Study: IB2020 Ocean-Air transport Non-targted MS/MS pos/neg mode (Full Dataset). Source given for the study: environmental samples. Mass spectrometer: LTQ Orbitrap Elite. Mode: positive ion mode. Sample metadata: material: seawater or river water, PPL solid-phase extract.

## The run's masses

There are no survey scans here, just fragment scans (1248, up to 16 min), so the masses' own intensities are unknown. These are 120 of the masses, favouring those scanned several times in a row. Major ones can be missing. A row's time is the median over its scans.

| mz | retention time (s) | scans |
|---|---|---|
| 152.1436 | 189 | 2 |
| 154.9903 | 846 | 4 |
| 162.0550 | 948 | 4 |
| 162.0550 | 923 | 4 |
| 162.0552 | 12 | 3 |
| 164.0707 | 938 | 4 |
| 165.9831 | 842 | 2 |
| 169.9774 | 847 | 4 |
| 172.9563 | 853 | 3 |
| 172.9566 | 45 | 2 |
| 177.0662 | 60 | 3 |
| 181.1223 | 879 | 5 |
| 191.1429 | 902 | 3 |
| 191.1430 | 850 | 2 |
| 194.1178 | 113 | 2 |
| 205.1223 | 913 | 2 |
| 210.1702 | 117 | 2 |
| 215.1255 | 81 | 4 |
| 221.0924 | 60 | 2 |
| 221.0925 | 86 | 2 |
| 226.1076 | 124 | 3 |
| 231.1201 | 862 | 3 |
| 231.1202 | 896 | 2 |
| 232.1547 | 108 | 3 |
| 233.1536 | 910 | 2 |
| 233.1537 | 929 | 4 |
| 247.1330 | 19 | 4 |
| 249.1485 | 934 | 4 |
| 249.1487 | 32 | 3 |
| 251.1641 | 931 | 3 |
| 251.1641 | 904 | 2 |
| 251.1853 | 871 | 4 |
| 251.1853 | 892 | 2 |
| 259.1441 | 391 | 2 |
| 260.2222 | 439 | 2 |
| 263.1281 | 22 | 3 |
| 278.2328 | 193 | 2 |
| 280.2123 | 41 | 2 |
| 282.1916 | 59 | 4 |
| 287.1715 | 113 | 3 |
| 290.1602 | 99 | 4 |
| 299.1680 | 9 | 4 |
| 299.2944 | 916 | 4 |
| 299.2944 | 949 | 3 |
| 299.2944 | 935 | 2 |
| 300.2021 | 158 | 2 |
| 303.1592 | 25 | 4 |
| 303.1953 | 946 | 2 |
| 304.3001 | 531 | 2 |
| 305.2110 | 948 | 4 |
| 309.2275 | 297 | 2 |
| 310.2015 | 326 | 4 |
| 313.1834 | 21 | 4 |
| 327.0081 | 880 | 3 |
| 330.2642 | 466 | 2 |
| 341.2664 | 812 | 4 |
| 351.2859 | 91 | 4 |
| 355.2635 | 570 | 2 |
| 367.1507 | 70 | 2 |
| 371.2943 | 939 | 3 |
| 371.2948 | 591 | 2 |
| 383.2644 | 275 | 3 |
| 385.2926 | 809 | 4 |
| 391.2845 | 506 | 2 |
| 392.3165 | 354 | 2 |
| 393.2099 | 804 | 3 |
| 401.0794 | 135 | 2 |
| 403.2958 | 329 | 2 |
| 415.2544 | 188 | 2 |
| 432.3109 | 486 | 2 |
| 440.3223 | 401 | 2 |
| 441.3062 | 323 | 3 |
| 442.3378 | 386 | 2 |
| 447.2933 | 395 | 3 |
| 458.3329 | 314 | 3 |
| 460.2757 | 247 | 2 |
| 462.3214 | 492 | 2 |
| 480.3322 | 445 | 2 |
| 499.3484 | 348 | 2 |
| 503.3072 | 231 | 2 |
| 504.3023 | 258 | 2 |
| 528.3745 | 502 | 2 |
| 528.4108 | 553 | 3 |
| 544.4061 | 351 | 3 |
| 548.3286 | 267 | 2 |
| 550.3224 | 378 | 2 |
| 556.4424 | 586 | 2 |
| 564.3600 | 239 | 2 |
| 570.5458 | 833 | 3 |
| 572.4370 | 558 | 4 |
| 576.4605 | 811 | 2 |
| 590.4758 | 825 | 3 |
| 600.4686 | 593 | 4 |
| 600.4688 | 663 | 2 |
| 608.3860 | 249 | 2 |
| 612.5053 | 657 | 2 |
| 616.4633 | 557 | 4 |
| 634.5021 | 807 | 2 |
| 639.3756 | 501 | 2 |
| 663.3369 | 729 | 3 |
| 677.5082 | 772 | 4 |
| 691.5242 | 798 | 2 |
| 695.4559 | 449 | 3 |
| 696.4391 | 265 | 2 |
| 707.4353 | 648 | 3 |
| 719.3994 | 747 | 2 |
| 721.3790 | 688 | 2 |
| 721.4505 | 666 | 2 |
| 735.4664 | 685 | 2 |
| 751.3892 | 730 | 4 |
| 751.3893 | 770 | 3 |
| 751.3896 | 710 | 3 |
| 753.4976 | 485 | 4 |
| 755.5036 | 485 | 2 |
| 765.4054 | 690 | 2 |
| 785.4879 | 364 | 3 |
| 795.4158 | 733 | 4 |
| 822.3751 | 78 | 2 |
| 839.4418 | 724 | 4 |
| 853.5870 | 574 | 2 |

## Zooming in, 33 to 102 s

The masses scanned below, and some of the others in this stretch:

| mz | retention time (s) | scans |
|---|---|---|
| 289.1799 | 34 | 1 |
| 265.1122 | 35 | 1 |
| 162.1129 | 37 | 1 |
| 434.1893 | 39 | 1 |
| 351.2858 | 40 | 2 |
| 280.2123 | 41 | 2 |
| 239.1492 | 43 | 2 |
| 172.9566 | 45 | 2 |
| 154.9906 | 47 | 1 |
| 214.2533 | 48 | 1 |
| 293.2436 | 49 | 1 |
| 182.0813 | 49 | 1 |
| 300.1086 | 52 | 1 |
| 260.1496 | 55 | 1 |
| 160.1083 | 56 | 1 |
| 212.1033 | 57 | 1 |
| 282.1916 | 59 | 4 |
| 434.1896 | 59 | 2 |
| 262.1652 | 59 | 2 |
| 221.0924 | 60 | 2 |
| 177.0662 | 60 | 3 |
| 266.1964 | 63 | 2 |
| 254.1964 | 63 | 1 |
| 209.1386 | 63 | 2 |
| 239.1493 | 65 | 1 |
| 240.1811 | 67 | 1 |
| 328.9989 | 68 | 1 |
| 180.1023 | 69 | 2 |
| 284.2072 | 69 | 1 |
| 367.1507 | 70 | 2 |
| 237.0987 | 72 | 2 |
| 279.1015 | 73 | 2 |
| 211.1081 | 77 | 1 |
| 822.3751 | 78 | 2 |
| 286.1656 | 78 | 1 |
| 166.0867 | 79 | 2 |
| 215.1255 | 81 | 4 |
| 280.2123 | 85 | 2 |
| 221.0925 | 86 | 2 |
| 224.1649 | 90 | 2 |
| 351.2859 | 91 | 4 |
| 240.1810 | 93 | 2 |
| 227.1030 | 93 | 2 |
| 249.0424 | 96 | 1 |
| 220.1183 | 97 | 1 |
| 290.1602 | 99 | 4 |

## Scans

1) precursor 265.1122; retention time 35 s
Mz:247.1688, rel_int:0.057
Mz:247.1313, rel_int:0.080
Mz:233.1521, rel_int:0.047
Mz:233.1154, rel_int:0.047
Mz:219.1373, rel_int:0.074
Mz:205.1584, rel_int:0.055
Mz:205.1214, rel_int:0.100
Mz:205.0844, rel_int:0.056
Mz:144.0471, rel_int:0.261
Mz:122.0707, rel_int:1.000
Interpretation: Ion formula probably C12H17N4OS+.
Peak assignments:
  144.0471 = C6H10NOS+
  122.0707 = C6H8N3+

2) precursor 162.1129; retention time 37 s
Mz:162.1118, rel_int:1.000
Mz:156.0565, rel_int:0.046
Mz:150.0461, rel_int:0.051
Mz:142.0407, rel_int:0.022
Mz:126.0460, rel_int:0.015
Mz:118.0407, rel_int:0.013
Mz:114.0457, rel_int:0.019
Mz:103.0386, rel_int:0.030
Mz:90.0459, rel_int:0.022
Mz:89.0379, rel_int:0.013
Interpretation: Ion formula probably C7H16NO3+. This scan alone may not settle the call.

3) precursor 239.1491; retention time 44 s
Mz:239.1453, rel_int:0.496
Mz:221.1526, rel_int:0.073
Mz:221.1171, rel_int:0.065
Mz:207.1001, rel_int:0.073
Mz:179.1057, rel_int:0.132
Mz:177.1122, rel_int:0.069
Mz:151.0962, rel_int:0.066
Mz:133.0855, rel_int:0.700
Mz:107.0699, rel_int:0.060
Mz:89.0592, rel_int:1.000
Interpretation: Tentatively pentaethylene glycol, OCCOCCOCCOCCOCCO or a related isomer (C10H22O6, [M+H]+). This scan alone may not settle the call.
Chance of each structure for C10H22O6 [M+H]+:
  pentaethylene glycol, OCCOCCOCCOCCOCCO: 0.39
  not listed: 0.61
Peak assignments:
  239.1453 = C10H23O6+ precursor
  177.1122 = C8H17O4+
  151.0962 = C6H15O4+
  133.0855 = C6H13O3+
  107.0699 = C4H11O3+
  89.0592 = C4H9O2+

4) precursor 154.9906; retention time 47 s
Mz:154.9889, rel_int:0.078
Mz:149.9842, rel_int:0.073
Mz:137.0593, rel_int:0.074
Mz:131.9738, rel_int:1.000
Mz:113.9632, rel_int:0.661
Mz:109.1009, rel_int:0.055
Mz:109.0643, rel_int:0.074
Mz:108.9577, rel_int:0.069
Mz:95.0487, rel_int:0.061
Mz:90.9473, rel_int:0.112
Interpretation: Likely inorganic or metal-containing ion.

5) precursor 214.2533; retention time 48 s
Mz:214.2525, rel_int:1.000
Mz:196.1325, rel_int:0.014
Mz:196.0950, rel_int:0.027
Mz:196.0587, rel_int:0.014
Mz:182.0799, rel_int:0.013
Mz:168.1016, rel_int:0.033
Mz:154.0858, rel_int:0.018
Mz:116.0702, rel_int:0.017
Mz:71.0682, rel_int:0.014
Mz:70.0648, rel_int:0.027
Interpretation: Ion formula probably C14H32N+.

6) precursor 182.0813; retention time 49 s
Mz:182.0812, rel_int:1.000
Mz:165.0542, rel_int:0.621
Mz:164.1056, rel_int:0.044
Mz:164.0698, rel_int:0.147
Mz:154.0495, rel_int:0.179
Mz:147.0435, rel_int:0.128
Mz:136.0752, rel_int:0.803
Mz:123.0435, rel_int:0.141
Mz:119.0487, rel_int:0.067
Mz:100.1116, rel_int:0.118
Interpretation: C9H11NO3, [M+H]+: Tyrosine or an isomer (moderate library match). NC(Cc1ccc(O)cc1)C(=O)O.
Peak assignments:
  182.0812 = C9H12NO3+ precursor
  165.0542 = C9H9O3+
  147.0435 = C9H7O2+
  136.0752 = C8H10NO+
  123.0435 = C7H7O2+
  119.0487 = C8H7O+

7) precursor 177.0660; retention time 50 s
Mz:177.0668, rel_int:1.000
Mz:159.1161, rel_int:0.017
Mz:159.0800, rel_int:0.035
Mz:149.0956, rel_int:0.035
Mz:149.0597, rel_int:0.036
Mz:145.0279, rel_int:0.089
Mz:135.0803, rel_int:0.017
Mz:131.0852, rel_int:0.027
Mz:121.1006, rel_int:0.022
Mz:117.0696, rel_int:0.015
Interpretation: No annotation.

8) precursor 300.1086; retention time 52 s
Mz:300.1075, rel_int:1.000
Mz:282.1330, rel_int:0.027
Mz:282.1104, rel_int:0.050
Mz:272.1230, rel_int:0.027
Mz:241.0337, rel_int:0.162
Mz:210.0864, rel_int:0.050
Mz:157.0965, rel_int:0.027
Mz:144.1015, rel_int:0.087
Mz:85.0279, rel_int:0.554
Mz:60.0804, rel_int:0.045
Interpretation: Ion C13H18NO7+, likely [M+H]+ of C13H17NO7; structure open.
Chance of each structure for C13H17NO7 [M+H]+:
  C[N+](C)(C)CC(CC(=O)[O-])OC(=O)c1ccc(C(=O)O)o1 (in silico): 0.12
  C[N+](C)(C)CC(CC(=O)[O-])OC(=O)c1cocc1C(=O)O (in silico): 0.06
  not listed: 0.82
Peak assignments:
  300.1075 = C13H18NO7+ precursor
  241.0337 = C10H9O7+
  144.1015 = C7H14NO2+
  85.0279 = C4H5O2+
  60.0804 = C3H10N+

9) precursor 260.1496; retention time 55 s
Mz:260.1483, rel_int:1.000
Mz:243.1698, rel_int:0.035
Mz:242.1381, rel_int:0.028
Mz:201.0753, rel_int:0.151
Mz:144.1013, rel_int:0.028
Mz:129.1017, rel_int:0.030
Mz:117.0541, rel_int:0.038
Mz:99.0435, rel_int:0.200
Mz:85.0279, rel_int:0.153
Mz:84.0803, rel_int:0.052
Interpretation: acylcarnitine; CAR 5:1;O; C12H21NO5; [M+H]+.
Peak assignments:
  260.1483 = C12H22NO5+ precursor
  242.1381 = C12H20NO4+
  201.0753 = C9H13O5+
  144.1013 = C7H14NO2+
  117.0541 = C5H9O3+
  99.0435 = C5H7O2+
  85.0279 = C4H5O2+
  84.0803 = C5H10N+

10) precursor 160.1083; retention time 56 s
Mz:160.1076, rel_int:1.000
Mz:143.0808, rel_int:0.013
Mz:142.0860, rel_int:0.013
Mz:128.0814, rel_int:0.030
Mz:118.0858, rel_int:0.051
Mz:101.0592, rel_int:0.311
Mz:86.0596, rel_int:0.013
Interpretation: Ion C6H14N3O2+, likely [M+H]+ of C6H13N3O2; structure open. Likely class: Carboxylic acids and derivatives.
Chance of each structure for C6H13N3O2 [M+H]+:
  Guanidinobutyric acid methyl ester, COC(=O)CCCNC(=N)N: 0.37
  delta-guanidinovaleric acid, N=C(N)NCCCCC(=O)O: 0.07
  not listed: 0.56
Peak assignments:
  160.1076 = C6H14N3O2+ precursor
  143.0808 = C6H11N2O2+
  128.0814 = C5H10N3O+
  118.0858 = C5H12NO2+
  101.0592 = C5H9O2+
  86.0596 = C4H8NO+

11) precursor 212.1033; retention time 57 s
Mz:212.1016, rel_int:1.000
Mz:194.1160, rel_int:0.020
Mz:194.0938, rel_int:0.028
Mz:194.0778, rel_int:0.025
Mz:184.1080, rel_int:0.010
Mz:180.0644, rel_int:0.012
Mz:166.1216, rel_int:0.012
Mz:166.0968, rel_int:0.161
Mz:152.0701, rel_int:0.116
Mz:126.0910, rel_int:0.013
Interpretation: Ion C9H14N3O3+, likely [M+H]+ of C9H13N3O3; structure open.
Peak assignments:
  212.1016 = C9H14N3O3+ precursor
  184.1080 = C8H14N3O2+
  166.0968 = C8H12N3O+
  152.0701 = C8H10NO2+
  126.0910 = C7H12NO+

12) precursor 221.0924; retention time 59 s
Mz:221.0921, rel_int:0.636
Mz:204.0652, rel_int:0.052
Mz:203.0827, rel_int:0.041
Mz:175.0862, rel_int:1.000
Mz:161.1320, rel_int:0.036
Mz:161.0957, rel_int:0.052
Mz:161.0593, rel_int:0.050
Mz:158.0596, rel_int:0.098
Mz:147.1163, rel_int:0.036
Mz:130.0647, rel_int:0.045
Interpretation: Tentatively Oxindolylalanine, NC(CC1C(=O)Nc2ccccc21)C(=O)O (C11H12N2O3, [M+H]+).
Chance of each structure for C11H12N2O3 [M+H]+:
  Oxindolylalanine, NC(CC1C(=O)Nc2ccccc21)C(=O)O: 0.61
  O=C(O)C1CC2c3ccccc3NOC2N1: 0.04
  2-(3-amino-2-oxo-3,4-dihydro-1H-quinolin-4-yl)acetic acid, NC1C(=O)Nc2ccccc2C1CC(=O)O: 0.04
  O=C(O)C1CC2(O)c3ccccc3NC2N1: 0.03
  not listed: 0.28
Peak assignments:
  221.0921 = C11H13N2O3+ precursor
  204.0652 = C11H10NO3+
  175.0862 = C10H11N2O+
  161.0593 = C10H9O2+
  158.0596 = C10H8NO+
  130.0647 = C9H8N+

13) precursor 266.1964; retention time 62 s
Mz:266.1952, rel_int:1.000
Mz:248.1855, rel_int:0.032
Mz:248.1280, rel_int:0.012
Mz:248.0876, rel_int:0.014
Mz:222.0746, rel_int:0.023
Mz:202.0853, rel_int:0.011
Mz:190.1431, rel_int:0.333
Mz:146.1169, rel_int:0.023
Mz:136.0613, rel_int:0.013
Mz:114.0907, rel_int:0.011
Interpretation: Ion formula probably C12H28NO5+. This ion alone may not settle the call.
Peak assignments:
  266.1952 = C12H28NO5+ precursor
  248.1855 = C12H26NO4+
  190.1431 = C9H20NO3+
  146.1169 = C7H16NO2+

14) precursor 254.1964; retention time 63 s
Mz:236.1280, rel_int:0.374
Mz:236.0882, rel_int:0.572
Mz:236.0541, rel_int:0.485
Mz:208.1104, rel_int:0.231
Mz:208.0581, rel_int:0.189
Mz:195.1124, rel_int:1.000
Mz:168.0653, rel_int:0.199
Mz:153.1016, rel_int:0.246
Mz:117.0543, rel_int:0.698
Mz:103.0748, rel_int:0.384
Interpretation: Ion formula probably C11H28NO5+. This scan alone may not settle the call.

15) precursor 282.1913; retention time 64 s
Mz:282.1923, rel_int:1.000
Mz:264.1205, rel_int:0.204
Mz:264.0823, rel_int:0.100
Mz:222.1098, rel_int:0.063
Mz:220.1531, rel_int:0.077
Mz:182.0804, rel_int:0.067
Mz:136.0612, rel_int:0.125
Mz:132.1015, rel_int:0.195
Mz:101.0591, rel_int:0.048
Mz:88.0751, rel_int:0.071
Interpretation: Fragments with one fitting formula: 136.0612 C5H6N5+, 132.1015 C6H14NO2+, 88.0751 C4H10NO+. Often a marker: 136.0612 (protonated adenine); isomers are possible.

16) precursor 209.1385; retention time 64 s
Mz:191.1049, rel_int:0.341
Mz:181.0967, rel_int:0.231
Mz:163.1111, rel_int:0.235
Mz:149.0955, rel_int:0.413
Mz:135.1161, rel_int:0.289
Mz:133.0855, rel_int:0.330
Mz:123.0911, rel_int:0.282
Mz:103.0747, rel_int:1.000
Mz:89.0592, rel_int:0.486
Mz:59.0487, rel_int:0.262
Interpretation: Fragments with one fitting formula: 163.1111 C11H15O+, 149.0955 C10H13O+, 135.1161 C10H15+, 133.0855 C6H13O3+, 123.0911 C7H11N2+, 103.0747 C5H11O2+, 89.0592 C4H9O2+, 59.0487 C3H7O+. Often a marker: 133.0855 (polyethylene glycol unit), 89.0592 (polyethylene glycol unit); isomers are possible.

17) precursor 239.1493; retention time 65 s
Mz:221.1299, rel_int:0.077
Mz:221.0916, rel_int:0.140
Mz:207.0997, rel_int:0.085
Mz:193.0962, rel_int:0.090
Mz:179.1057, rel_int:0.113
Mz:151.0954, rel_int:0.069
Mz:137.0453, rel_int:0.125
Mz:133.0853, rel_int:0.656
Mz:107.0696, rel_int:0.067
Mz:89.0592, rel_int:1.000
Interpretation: Tentatively pentaethylene glycol, OCCOCCOCCOCCOCCO or a related isomer (C10H22O6, [M+H]+).
Chance of each structure for C10H22O6 [M+H]+:
  pentaethylene glycol, OCCOCCOCCOCCOCCO: 0.43
  not listed: 0.57
Peak assignments:
  151.0954 = C6H15O4+
  133.0853 = C6H13O3+
  107.0696 = C4H11O3+
  89.0592 = C4H9O2+

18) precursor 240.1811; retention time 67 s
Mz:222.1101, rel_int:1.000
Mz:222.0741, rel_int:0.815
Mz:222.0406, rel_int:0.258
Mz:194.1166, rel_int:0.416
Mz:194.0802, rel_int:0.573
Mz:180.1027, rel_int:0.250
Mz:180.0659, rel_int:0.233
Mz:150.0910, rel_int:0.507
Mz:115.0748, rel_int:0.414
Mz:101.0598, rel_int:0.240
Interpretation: Ion formula C10H26NO5+; adduct and structure open. This scan alone may not settle the call.

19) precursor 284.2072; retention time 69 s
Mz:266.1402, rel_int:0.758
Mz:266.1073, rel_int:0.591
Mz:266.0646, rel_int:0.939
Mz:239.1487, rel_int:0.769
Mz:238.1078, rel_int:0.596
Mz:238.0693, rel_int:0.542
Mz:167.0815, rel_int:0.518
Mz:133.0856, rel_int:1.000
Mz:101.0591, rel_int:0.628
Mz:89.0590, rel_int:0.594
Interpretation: Ion formula C12H30NO6+; adduct and structure open. This scan alone may not settle the call.

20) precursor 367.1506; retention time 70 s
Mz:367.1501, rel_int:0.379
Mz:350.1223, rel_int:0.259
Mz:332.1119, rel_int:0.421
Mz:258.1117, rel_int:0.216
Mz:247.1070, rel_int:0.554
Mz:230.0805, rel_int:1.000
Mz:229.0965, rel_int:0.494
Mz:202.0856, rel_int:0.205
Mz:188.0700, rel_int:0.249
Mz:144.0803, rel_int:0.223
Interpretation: Likely 1-beta-D-Glucopyranosyl-L-tryptophan, NC(Cc1cn(C2OC(CO)C(O)C(O)C2O)c2ccccc12)C(=O)O or a close isomer (C17H22N2O7, [M+H]+).
Peak assignments:
  367.1501 = C17H23N2O7+ precursor
  350.1223 = C17H20NO7+
  332.1119 = C17H18NO6+
  258.1117 = C15H16NO3+
  247.1070 = C13H15N2O3+
  230.0805 = C13H12NO3+
  229.0965 = C13H13N2O2+
  202.0856 = C12H12NO2+
  188.0700 = C11H10NO2+
  144.0803 = C10H10N+

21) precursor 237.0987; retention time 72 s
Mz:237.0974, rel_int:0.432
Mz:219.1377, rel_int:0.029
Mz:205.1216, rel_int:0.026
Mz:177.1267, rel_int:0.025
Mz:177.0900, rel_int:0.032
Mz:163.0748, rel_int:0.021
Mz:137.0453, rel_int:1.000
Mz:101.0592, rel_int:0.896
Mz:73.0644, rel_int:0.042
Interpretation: [M+H]+ of C10H12N4O3, probably Didanosine, O=c1nc[nH]c2c1ncn2C1CCC(CO)O1.
Chance of each structure for C10H12N4O3 [M+H]+:
  Didanosine, O=c1nc[nH]c2c1ncn2C1CCC(CO)O1: 0.72
  CC1OC(n2ncc3c(=O)[nH]cnc32)CC1O: 0.05
  O=c1[nH]ncc2c1ncn2C1CCC(CO)O1: 0.03
  not listed: 0.20
Peak assignments:
  237.0974 = C10H13N4O3+ precursor
  137.0453 = C5H5N4O+
  101.0592 = C5H9O2+
  73.0644 = C4H9O+

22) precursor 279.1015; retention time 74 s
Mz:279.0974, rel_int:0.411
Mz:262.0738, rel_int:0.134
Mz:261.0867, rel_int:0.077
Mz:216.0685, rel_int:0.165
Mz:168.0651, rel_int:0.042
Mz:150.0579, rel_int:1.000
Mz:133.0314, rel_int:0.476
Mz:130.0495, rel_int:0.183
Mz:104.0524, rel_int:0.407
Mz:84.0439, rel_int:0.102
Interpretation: Putatively gamma-Glutamylmethionine (C10H18N2O5S, [M+H]+): CSCCC(N=C(O)CCC(N)C(=O)O)C(=O)O.
Peak assignments:
  279.0974 = C10H19N2O5S+ precursor
  262.0738 = C10H16NO5S+
  216.0685 = C9H14NO3S+
  168.0651 = C8H10NO3+
  150.0579 = C5H12NO2S+
  133.0314 = C5H9O2S+
  130.0495 = C5H8NO3+
  104.0524 = C4H10NS+
  84.0439 = C4H6NO+

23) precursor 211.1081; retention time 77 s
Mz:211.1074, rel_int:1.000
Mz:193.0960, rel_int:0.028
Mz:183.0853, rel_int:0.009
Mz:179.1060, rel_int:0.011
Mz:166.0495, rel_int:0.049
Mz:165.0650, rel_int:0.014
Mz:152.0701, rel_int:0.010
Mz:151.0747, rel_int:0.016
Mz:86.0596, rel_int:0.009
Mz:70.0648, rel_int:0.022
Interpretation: Ion formula C10H15N2O3+; adduct and structure open.
Peak assignments:
  211.1074 = C10H15N2O3+ precursor
  193.0960 = C10H13N2O2+
  166.0495 = C8H8NO3+
  165.0650 = C8H9N2O2+
  152.0701 = C8H10NO2+
  151.0747 = C9H11O2+
  86.0596 = C4H8NO+
  70.0648 = C4H8N+

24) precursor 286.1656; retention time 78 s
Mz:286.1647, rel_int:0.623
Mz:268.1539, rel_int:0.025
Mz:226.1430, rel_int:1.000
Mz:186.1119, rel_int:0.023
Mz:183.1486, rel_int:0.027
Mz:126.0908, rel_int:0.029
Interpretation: Ion formula C14H24NO5+; adduct and structure open. This scan alone may not settle the call.
Peak assignments:
  286.1647 = C14H24NO5+ precursor
  226.1430 = C12H20NO3+

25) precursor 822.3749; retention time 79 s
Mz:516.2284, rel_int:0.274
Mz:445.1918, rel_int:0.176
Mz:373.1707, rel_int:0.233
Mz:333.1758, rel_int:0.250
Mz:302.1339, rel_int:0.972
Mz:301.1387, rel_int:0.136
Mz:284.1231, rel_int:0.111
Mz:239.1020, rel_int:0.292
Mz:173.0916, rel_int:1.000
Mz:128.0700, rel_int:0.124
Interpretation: Ion formula probably C33H56N7O17+.
Peak assignments:
  516.2284 = C21H34N5O10+
  445.1918 = C18H29N4O9+
  373.1707 = C15H25N4O7+
  333.1758 = C13H25N4O6+
  284.1231 = C12H18N3O5+
  239.1020 = C11H15N2O4+
  173.0916 = C7H13N2O3+
  128.0700 = C6H10NO2+

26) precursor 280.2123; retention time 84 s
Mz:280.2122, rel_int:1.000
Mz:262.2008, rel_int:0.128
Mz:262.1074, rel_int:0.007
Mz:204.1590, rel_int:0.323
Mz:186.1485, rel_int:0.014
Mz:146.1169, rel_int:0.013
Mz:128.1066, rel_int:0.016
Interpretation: Ion C13H30NO5+, likely [M+H]+ of C13H29NO5; structure open.
Peak assignments:
  280.2122 = C13H30NO5+ precursor
  262.2008 = C13H28NO4+
  204.1590 = C10H22NO3+
  186.1485 = C10H20NO2+
  128.1066 = C7H14NO+

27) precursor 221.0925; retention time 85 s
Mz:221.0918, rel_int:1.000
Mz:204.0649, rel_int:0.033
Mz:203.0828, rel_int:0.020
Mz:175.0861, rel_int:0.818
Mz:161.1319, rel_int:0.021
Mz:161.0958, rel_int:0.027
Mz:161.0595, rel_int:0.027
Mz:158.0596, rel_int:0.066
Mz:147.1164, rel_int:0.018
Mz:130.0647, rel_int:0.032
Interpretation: Ion formula C11H13N2O3+; adduct and structure open.
Peak assignments:
  221.0918 = C11H13N2O3+ precursor
  204.0649 = C11H10NO3+
  175.0861 = C10H11N2O+
  158.0596 = C10H8NO+

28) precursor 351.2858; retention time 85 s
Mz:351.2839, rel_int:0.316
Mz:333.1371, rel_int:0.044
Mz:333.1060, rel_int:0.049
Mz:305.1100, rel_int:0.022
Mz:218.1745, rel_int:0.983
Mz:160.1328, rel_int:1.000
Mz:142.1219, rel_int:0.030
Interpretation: Ion C17H39N2O5+, likely [M+H]+ of C17H38N2O5; structure open.
Chance of each structure for C17H38N2O5 [M+H]+:
  CC(O)COC(C)CN(CCN(CC(C)O)CC(C)O)CC(C)O: 0.57
  not listed: 0.43
Peak assignments:
  351.2839 = C17H39N2O5+ precursor
  218.1745 = C11H24NO3+
  160.1328 = C8H18NO2+

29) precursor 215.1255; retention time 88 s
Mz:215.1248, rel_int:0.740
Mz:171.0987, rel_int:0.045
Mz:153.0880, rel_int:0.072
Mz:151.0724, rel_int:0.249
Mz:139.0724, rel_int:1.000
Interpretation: Tentatively 2-N,4-N-bis(methoxymethyl)-1,3,5-triazine-2,4,6-triamine, COCNc1nc(N)nc(NCOC)n1 or a related isomer (C7H14N6O2, [M+H]+).

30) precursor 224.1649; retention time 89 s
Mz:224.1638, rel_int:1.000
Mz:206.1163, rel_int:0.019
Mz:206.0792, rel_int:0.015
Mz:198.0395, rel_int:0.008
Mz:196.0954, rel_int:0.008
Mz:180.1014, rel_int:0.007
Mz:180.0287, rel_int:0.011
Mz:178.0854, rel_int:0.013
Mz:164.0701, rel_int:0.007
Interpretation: Ion formula probably C13H22NO2+. This ion alone may not settle the call.

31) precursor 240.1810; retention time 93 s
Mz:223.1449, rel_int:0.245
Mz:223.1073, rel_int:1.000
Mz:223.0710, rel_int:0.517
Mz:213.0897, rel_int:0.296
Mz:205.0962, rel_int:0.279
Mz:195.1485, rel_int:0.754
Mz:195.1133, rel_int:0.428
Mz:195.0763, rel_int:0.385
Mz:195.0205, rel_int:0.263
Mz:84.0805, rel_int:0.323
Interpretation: Ion formula C10H26NO5+; adduct and structure open. This scan alone may not settle the call. Much of the strong signal is not assigned to this ion.

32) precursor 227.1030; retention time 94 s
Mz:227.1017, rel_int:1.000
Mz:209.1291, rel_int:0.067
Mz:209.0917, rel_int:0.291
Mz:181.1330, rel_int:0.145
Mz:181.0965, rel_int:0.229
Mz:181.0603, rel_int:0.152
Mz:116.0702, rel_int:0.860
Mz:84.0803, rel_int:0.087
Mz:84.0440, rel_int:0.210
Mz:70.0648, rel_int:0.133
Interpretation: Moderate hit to PyroGlu-Pro, C1CCC(C(=O)O)N1C(=O)C1CCC(=O)N1; C10H14N2O4 as [M+H]+. The formula is firmer than the structure.
Peak assignments:
  227.1017 = C10H15N2O4+ precursor
  209.0917 = C10H13N2O3+
  181.0965 = C9H13N2O2+
  116.0702 = C5H10NO2+
  84.0803 = C5H10N+
  84.0440 = C4H6NO+
  70.0648 = C4H8N+

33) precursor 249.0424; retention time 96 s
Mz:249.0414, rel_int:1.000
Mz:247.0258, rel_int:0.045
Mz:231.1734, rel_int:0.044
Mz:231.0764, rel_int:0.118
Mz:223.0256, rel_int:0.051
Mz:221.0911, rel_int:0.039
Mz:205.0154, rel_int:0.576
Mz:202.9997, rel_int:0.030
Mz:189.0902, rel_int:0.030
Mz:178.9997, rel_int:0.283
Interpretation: Reads as iron adduct ion (FeC8H17O5+).

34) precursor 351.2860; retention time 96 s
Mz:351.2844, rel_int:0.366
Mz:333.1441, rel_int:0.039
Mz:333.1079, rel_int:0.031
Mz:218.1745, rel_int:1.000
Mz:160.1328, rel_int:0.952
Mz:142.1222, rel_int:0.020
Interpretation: Ion C17H39N2O5+, likely [M+H]+ of C17H38N2O5; structure open.
Chance of each structure for C17H38N2O5 [M+H]+:
  CC(O)COC(C)CN(CCN(CC(C)O)CC(C)O)CC(C)O: 0.57
  not listed: 0.43
Peak assignments:
  351.2844 = C17H39N2O5+ precursor
  218.1745 = C11H24NO3+
  160.1328 = C8H18NO2+

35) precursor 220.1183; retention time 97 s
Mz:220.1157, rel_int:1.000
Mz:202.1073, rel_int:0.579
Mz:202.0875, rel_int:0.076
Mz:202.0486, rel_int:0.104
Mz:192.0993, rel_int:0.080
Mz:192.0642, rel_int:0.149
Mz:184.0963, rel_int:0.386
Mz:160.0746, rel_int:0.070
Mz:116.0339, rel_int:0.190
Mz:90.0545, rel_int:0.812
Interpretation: [M+H]+ of C9H17NO5, probably pantothenic acid, CC(C)(CO)C(O)C(=O)NCCC(=O)O.
Chance of each structure for C9H17NO5 [M+H]+:
  pantothenic acid, CC(C)(CO)C(O)C(=O)NCCC(=O)O: 0.80
  not listed: 0.20
Peak assignments:
  220.1157 = C9H18NO5+ precursor
  202.1073 = C9H16NO4+
  184.0963 = C9H14NO3+
  116.0339 = C4H6NO3+
  90.0545 = C3H8NO2+

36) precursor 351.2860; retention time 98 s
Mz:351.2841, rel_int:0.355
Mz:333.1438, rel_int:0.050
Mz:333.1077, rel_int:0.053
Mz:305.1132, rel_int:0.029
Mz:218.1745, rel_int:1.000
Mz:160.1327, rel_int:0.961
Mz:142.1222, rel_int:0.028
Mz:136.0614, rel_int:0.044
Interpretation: Ion C17H39N2O5+, likely [M+H]+ of C17H38N2O5; structure open.
Chance of each structure for C17H38N2O5 [M+H]+:
  CC(O)COC(C)CN(CCN(CC(C)O)CC(C)O)CC(C)O: 0.56
  not listed: 0.44
Peak assignments:
  351.2841 = C17H39N2O5+ precursor
  218.1745 = C11H24NO3+
  160.1327 = C8H18NO2+

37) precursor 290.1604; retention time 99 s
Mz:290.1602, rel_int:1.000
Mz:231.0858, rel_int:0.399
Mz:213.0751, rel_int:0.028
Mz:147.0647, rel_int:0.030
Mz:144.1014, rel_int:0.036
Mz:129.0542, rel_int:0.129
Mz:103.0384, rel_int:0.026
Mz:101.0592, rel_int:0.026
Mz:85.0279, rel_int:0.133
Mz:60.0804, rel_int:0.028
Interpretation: Ion formula C13H24NO6+; adduct and structure open.
Peak assignments:
  290.1602 = C13H24NO6+ precursor
  231.0858 = C10H15O6+
  213.0751 = C10H13O5+
  147.0647 = C6H11O4+
  144.1014 = C7H14NO2+
  129.0542 = C6H9O3+
  103.0384 = C4H7O3+
  101.0592 = C5H9O2+
  85.0279 = C4H5O2+
  60.0804 = C3H10N+

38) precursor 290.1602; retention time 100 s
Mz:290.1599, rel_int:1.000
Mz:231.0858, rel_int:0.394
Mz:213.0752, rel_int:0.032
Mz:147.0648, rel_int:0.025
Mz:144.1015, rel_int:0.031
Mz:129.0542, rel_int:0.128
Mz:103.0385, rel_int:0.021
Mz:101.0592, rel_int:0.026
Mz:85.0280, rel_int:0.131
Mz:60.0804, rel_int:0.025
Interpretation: Ion formula C13H24NO6+; adduct and structure open.
Peak assignments:
  290.1599 = C13H24NO6+ precursor
  231.0858 = C10H15O6+
  213.0752 = C10H13O5+
  147.0648 = C6H11O4+
  144.1015 = C7H14NO2+
  129.0542 = C6H9O3+
  103.0385 = C4H7O3+
  101.0592 = C5H9O2+
  85.0280 = C4H5O2+
  60.0804 = C3H10N+

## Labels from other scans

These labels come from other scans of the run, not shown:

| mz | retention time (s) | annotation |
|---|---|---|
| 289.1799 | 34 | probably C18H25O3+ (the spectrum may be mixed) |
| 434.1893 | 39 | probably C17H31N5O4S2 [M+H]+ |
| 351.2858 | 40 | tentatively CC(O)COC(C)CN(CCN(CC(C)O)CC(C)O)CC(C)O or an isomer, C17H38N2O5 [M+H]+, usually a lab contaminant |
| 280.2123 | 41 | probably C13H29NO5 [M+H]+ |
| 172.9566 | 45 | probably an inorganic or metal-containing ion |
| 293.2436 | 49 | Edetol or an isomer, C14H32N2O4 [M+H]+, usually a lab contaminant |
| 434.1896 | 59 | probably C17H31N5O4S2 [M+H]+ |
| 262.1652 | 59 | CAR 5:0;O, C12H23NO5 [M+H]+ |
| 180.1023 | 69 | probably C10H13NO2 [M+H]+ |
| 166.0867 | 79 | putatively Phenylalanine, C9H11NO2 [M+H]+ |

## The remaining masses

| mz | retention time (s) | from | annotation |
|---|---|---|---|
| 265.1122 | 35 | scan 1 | tentatively C12H17N4OS+ |
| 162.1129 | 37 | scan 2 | tentatively C7H16NO3+ |
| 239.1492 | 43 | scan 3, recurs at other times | tentatively pentaethylene glycol or an isomer, C10H22O6 [M+H]+, usually a lab contaminant (perhaps background, or a peak's tail) |
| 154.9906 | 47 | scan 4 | probably an inorganic or metal-containing ion |
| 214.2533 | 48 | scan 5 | tentatively C14H32N+ |
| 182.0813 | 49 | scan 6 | tentatively Tyrosine or an isomer, C9H11NO3 [M+H]+ |
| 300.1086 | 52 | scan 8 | probably C13H17NO7 [M+H]+ |
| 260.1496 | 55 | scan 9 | CAR 5:1;O, C12H21NO5 [M+H]+ |
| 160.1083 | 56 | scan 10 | probably C6H13N3O2 [M+H]+ |
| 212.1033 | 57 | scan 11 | probably C9H13N3O3 [M+H]+ |
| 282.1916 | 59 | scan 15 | unknown |
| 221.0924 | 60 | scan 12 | tentatively Oxindolylalanine, C11H12N2O3 [M+H]+ |
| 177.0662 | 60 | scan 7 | unknown |
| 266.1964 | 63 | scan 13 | tentatively C12H28NO5+ |
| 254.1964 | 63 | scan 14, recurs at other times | tentatively C11H28NO5+ (perhaps background, or a peak's tail) |
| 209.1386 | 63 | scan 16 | unknown |
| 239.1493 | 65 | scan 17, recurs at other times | tentatively pentaethylene glycol or an isomer, C10H22O6 [M+H]+, usually a lab contaminant (perhaps background, or a peak's tail) |
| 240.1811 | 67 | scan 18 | probably C10H26NO5+ |
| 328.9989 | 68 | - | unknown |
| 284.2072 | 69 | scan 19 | probably C12H30NO6+ |
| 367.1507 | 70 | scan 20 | likely 1-beta-D-Glucopyranosyl-L-tryptophan or an isomer, C17H22N2O7 [M+H]+ |
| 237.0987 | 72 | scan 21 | likely Didanosine, C10H12N4O3 [M+H]+ |
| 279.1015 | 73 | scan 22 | putatively gamma-Glutamylmethionine, C10H18N2O5S [M+H]+ |
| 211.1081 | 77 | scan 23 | C10H15N2O3+ |
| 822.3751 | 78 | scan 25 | tentatively C33H56N7O17+ |
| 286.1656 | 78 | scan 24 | probably C14H24NO5+ |
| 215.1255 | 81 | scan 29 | tentatively 2-N,4-N-bis(methoxymethyl)-1,3,5-triazine-2,4,6-triamine or an isomer, C7H14N6O2 [M+H]+, usually a lab contaminant |
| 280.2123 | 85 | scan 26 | probably C13H29NO5 [M+H]+ |
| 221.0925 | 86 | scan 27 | C11H13N2O3+ |
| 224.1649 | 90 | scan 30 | tentatively C13H22NO2+ |
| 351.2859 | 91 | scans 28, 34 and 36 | probably C17H38N2O5 [M+H]+ |
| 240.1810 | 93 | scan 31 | probably C10H26NO5+ (the spectrum may be mixed) |
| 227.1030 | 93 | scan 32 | tentatively PyroGlu-Pro or an isomer, C10H14N2O4 [M+H]+ |
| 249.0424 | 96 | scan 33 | probably an iron adduct ion |
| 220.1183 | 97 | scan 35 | likely pantothenic acid, C9H17NO5 [M+H]+ |
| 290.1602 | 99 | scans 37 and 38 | C13H24NO6+ |